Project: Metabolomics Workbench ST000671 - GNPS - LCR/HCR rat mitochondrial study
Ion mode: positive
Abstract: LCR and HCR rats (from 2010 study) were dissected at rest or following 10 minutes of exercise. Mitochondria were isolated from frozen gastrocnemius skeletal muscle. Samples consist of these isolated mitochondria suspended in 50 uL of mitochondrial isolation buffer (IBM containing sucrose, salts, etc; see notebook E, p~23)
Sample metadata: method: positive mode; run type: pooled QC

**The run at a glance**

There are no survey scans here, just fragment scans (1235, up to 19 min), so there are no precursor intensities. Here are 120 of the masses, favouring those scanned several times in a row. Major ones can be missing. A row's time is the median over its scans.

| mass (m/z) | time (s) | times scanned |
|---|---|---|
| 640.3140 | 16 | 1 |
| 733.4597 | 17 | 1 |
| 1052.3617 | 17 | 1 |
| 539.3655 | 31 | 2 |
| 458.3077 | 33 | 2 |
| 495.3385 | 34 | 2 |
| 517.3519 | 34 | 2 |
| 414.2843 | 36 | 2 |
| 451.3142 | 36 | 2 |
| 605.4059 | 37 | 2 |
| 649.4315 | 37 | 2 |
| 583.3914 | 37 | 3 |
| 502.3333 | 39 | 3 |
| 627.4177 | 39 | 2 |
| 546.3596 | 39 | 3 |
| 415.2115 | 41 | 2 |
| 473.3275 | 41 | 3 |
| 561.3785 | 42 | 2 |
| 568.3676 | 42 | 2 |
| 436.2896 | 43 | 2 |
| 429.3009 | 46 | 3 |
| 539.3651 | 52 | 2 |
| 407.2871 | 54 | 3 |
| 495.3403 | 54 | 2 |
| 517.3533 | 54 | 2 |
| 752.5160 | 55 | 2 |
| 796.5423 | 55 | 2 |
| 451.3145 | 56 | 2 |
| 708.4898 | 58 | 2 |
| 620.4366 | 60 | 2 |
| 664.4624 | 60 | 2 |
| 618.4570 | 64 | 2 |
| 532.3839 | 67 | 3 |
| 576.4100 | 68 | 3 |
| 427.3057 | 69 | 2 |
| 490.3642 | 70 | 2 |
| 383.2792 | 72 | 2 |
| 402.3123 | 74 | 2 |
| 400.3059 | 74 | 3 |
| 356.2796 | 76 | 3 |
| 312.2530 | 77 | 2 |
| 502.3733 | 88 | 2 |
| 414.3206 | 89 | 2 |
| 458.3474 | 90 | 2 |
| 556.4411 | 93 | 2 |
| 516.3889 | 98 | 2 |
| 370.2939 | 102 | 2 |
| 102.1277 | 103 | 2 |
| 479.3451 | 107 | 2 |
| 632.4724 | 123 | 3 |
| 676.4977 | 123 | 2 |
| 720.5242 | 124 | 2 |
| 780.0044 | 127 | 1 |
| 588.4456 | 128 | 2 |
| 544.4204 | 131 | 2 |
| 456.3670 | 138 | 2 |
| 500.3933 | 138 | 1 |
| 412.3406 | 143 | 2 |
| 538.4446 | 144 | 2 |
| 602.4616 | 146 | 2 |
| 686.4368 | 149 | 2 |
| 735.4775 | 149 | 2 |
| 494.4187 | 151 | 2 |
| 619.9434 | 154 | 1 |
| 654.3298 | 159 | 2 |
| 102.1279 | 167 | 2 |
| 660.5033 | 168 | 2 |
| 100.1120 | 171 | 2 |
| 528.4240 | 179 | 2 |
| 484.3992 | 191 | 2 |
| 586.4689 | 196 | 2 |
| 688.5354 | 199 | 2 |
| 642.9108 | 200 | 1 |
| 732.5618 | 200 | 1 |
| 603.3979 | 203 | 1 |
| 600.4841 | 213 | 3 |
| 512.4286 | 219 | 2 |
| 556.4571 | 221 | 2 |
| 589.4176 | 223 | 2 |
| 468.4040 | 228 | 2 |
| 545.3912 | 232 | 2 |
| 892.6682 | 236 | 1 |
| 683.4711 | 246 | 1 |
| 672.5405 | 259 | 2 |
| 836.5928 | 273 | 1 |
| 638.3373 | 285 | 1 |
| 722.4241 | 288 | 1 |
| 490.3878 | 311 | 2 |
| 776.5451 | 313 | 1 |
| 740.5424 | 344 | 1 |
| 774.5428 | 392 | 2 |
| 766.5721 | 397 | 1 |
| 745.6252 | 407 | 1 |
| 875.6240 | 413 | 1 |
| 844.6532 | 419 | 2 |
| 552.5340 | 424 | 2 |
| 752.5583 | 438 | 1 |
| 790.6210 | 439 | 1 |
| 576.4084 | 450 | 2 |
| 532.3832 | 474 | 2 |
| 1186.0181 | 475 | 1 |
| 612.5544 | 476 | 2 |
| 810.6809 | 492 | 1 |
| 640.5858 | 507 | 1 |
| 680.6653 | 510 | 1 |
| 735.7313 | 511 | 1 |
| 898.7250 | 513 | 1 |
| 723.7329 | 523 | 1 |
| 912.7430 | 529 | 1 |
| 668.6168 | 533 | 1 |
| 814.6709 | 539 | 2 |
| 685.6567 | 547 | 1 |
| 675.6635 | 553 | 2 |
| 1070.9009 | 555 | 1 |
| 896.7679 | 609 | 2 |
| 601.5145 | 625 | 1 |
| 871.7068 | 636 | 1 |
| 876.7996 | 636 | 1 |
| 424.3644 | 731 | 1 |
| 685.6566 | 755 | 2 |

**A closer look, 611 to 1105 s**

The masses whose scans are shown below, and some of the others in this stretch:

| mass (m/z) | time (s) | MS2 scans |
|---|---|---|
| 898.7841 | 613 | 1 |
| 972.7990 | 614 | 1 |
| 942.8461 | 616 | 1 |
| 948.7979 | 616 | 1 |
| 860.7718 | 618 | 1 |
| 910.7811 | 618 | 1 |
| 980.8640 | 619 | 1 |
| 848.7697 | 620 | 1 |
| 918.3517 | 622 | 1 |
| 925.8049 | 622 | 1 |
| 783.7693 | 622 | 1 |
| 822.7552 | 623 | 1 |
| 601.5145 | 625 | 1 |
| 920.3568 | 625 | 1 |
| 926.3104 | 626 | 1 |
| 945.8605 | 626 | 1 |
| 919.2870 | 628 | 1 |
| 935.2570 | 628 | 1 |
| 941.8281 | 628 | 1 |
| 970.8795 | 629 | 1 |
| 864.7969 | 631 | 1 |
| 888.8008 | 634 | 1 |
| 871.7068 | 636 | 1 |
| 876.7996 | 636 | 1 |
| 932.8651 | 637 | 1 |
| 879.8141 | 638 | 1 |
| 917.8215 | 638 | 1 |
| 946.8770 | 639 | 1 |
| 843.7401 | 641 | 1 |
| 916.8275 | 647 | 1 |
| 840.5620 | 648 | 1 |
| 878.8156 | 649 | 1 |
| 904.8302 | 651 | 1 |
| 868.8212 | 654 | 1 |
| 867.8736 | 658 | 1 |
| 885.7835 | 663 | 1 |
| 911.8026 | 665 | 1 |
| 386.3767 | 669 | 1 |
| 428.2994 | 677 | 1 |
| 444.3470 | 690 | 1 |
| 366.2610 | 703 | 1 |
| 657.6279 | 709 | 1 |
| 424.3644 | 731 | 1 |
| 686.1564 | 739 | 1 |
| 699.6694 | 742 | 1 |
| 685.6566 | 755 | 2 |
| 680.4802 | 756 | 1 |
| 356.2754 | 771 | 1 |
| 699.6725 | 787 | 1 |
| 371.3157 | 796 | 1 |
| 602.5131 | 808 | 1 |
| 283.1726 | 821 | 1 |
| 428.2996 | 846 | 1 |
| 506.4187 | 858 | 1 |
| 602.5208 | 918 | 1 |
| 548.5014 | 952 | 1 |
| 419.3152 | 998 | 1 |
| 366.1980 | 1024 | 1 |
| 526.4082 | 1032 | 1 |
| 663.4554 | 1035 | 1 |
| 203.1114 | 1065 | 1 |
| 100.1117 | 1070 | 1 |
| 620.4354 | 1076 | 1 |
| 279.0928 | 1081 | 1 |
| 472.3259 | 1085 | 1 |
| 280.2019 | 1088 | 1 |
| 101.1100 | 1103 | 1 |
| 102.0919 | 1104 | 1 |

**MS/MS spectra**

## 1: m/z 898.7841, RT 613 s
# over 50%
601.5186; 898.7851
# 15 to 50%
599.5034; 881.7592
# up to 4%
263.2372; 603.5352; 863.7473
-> Lipid: TG 54:5 (C57H100O6, [M+NH4]+).
Assigned peaks: 898.7851 = C57H104NO6+ precursor; 881.7592 = C57H101O6+ loss of NH3; 601.5186 = C39H69O4+; 599.5034 = C39H67O4+

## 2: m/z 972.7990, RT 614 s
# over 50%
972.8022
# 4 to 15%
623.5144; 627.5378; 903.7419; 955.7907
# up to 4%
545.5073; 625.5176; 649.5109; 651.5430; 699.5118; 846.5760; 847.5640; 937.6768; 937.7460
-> The ion is C63H106NO6+. Likely class: Glycerolipids.
Assigned peaks: 972.8022 = C63H106NO6+ precursor; 903.7419 = C59H99O6+ loss of C4H7N; 651.5430 = C39H73NO6+•; 625.5176 = C41H69O4+; 623.5144 = C37H69NO6+•; 545.5073 = C40H65+

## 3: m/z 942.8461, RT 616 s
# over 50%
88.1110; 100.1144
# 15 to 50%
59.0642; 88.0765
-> Best ion formula, uncertain: C60H112NO6+.

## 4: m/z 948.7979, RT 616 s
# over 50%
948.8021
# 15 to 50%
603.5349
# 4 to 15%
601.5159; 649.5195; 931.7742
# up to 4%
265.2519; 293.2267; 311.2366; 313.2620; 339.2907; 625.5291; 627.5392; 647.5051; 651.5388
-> [M+NH4]+ of TG 58:8, C61H102O6 (rule-based lipid annotation).
Assigned peaks: 948.8021 = C61H106NO6+ precursor; 931.7742 = C61H103O6+ loss of NH3; 651.5388 = C43H71O4+; 649.5195 = C43H69O4+; 647.5051 = C43H67O4+; 603.5349 = C39H71O4+; 339.2907 = C21H39O3+; 293.2267 = C22H29+

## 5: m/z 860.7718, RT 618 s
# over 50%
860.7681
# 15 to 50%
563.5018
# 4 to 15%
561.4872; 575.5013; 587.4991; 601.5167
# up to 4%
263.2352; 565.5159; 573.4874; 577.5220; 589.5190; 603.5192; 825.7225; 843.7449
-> [M+NH4]+ of TG 51:3, C54H98O6 (rule-based lipid annotation).
Assigned peaks: 860.7681 = C54H102NO6+ precursor; 843.7449 = C54H99O6+ loss of NH3; 601.5167 = C39H69O4+; 589.5190 = C38H69O4+; 577.5220 = C37H69O4+; 575.5013 = C37H67O4+; 573.4874 = C37H65O4+; 563.5018 = C36H67O4+; 561.4872 = C36H65O4+

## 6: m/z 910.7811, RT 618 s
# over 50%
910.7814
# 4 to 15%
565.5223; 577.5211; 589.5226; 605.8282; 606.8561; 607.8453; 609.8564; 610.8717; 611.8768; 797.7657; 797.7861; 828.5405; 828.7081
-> Best ion formula, uncertain: C58H104NO6+.

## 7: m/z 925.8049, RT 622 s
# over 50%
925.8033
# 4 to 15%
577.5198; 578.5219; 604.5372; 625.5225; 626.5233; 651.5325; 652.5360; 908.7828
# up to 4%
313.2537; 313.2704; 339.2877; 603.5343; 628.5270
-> The ion is C59H106NO6+. The selected precursor is its M+1 isotope peak.

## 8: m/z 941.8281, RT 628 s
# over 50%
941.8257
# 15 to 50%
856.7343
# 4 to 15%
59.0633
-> Best ion formula, uncertain: C59H109N2O6+. Another ion of the same compound would help confirm this.

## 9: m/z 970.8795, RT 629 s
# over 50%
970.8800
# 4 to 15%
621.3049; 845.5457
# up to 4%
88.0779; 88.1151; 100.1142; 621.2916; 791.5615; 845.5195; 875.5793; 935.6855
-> Best ion formula, uncertain: C62H116NO6+.

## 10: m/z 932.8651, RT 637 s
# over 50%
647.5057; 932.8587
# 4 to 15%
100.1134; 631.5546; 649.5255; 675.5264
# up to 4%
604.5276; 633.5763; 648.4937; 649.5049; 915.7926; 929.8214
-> Best ion formula, uncertain: C59H114NO6+.

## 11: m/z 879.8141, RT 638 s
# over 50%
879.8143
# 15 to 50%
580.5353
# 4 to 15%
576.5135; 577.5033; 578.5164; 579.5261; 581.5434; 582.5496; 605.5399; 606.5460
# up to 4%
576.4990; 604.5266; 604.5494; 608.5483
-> Best ion formula, uncertain: C55H108NO6+. The selected precursor is its M+1 isotope peak.

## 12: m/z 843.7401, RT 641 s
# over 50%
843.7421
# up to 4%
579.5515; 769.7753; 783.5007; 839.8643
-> The ion is C52H100NaO6+. Another ion of the same compound would help confirm this.

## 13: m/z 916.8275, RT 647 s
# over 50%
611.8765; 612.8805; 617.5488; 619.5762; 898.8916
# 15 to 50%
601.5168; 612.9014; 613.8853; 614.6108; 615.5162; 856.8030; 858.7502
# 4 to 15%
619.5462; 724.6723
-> Best ion formula, uncertain: C58H110NO6+.

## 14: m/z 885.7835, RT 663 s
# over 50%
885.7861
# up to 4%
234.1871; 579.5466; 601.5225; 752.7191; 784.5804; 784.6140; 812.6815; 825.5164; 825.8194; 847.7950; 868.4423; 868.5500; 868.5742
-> The ion is C55H106NaO6+. Another ion of the same compound would help confirm this.

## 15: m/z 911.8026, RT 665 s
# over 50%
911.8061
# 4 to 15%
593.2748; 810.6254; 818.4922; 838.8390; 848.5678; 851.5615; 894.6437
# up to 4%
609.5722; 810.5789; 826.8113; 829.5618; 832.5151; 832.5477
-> The ion is C57H108NaO6+. Another ion of the same compound would help confirm this.

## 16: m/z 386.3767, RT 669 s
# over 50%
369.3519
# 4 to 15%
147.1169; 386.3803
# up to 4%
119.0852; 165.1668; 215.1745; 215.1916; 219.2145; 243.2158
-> Precursor loses NH3 to 369.3519. Candidate ion formulas, none certain: C27H48N+, score 0.86. If right, neutral C27H47N, [M+H]+. Under C27H48N+: fragments: 369.3519 C27H45+, 147.1169 C11H15+.

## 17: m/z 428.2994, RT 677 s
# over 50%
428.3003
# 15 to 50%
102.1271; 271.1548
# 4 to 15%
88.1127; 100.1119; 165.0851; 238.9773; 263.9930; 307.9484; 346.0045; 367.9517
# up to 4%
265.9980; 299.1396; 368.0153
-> By mass alone: 102.1271 C6H16N+, 100.1119 C6H14N+, 88.1127 C5H14N+. Candidate ion formulas, none certain: C23H42NO6+, score 0.10.

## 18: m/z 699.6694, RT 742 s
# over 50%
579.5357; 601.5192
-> Reads as inorganic or metal-containing ion.

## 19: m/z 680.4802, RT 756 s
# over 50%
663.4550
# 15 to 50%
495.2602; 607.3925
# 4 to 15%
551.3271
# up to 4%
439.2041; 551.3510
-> [M+NH4]+ of C42H63O4P, probably Tris(2,4-di-tert-butylphenyl)phosphate, CC(C)(C)c1ccc(OP(=O)(Oc2ccc(C(C)(C)C)cc2C(C)(C)C)Oc2ccc(C(C)(C)C)cc2C(C)(C)C)c(C(C)(C)C)c1.
Assigned peaks: 663.4550 = C42H64O4P+ loss of NH3; 607.3925 = C38H56O4P+ loss of C4H11N; 551.3271 = C34H48O4P+
Structure candidates for C42H63O4P [M+NH4]+, most likely first: 0.73 Tris(2,4-di-tert-butylphenyl)phosphate, CC(C)(C)c1ccc(OP(=O)(Oc2ccc(C(C)(C)C)cc2C(C)(C)C)Oc2ccc(C(C)(C)C)cc2C(C)(C)C)c(C(C)(C)C)c1; 0.04 tris(3,5-ditert-butylphenyl) phosphate, CC(C)(C)c1cc(OP(=O)(Oc2cc(C(C)(C)C)cc(C(C)(C)C)c2)Oc2cc(C(C)(C)C)cc(C(C)(C)C)c2)cc(C(C)(C)C)c1; 0.23 not listed

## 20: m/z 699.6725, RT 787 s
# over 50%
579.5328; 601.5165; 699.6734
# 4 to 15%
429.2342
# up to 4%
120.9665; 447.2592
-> Reads as inorganic or metal-containing ion.

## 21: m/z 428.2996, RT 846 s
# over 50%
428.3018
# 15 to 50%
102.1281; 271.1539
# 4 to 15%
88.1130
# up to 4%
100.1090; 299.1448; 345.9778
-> Candidate ion formulas, none certain: C23H42NO6+, score 0.74. Under C23H42NO6+: assigned ions: 271.1539 C14H23O5+, 102.1281 C6H16N+, 88.1130 C5H14N+.

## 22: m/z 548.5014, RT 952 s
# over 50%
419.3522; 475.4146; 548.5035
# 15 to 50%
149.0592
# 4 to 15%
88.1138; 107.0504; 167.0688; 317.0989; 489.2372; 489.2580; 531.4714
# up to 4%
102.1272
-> [M+NH4]+ of C35H62O3; probably Irganox 1076, CCCCCCCCCCCCCCCCCCOC(=O)CCc1cc(C(C)(C)C)c(O)c(C(C)(C)C)c1 or a near isomer. Likely class: Fatty Acyls.
Assigned peaks: 548.5035 = C35H66NO3+ precursor; 475.4146 = C31H55O3+ loss of C4H11N; 419.3522 = C27H47O3+; 149.0592 = C9H9O2+
Structure candidates for C35H62O3 [M+NH4]+, most likely first: 0.38 Irganox 1076, CCCCCCCCCCCCCCCCCCOC(=O)CCc1cc(C(C)(C)C)c(O)c(C(C)(C)C)c1; 0.03 octadecyl 3-(2,3-ditert-butyl-4-hydroxyphenyl)propanoate, CCCCCCCCCCCCCCCCCCOC(=O)CCc1ccc(O)c(C(C)(C)C)c1C(C)(C)C; 0.59 not listed

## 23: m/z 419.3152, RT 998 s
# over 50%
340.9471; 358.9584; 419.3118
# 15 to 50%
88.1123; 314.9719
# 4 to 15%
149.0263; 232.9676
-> Best ion formula, uncertain: C26H43O4+. This spectrum alone may not be enough to confirm it.

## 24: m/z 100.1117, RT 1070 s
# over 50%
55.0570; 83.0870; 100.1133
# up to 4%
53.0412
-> The ion is C6H14N+. This scan alone may not settle the call.

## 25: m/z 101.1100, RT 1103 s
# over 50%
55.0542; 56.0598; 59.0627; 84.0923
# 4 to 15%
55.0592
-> Precursor loses C3H6 to 59.0627.

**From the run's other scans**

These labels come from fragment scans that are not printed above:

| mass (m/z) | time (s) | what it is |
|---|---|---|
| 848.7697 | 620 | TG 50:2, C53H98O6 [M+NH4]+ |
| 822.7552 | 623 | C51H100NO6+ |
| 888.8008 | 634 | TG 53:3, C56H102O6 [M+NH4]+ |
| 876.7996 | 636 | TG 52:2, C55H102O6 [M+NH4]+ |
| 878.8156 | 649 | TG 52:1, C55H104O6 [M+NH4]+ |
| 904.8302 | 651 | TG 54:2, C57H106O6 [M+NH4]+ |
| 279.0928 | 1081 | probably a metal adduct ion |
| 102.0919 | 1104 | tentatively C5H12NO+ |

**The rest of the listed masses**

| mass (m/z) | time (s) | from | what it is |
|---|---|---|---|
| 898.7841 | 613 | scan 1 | TG 54:5, C57H100O6 [M+NH4]+ |
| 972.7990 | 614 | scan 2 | C63H106NO6+ |
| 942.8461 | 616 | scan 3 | tentatively C60H112NO6+ |
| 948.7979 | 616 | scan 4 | TG 58:8, C61H102O6 [M+NH4]+ |
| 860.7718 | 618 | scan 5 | TG 51:3, C54H98O6 [M+NH4]+ |
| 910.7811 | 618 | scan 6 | tentatively C58H104NO6+ |
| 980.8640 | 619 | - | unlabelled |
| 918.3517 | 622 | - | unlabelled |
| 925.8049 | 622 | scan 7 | perhaps an isotope peak of C59H106NO6+ |
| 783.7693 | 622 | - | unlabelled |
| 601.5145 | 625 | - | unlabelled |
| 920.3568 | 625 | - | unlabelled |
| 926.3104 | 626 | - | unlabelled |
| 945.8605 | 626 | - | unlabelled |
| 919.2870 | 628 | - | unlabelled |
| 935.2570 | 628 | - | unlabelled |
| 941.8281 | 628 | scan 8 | tentatively C59H109N2O6+ |
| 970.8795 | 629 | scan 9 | tentatively C62H116NO6+ |
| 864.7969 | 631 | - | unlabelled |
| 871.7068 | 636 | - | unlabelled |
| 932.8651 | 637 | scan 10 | tentatively C59H114NO6+ |
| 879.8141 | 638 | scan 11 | perhaps an isotope peak of C55H108NO6+ |
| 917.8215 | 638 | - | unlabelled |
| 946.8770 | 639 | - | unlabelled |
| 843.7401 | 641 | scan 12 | probably C52H100NaO6+ |
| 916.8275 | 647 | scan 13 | tentatively C58H110NO6+ |
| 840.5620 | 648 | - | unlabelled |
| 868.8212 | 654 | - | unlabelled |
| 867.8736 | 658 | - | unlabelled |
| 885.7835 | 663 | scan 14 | probably C55H106NaO6+ |
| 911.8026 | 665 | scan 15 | probably C57H108NaO6+ |
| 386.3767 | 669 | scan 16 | unlabelled |
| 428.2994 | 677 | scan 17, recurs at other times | unlabelled (perhaps background, or a peak's tail) |
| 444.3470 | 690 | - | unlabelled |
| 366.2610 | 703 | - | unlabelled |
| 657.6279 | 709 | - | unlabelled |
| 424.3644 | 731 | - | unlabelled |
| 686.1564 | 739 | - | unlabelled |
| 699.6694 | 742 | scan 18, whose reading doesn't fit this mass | unlabelled |
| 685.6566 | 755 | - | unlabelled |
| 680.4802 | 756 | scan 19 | likely Tris(2,4-di-tert-butylphenyl)phosphate, C42H63O4P [M+NH4]+, usually a lab contaminant |
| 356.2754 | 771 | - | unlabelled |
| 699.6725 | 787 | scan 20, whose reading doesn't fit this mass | unlabelled |
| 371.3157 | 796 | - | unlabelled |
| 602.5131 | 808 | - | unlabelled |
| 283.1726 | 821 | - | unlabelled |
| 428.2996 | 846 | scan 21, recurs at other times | unlabelled (perhaps background, or a peak's tail) |
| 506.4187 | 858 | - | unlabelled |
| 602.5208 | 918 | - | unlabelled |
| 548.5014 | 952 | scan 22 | likely Irganox 1076 or an isomer, C35H62O3 [M+NH4]+, usually a lab contaminant |
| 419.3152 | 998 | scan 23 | tentatively C26H43O4+ |
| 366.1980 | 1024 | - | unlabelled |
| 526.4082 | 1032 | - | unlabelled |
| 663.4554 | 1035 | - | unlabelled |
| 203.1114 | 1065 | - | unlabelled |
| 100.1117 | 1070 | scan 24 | probably C6H14N+ |
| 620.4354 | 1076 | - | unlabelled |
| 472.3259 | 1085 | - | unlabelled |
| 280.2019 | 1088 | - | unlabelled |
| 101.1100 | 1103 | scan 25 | unlabelled |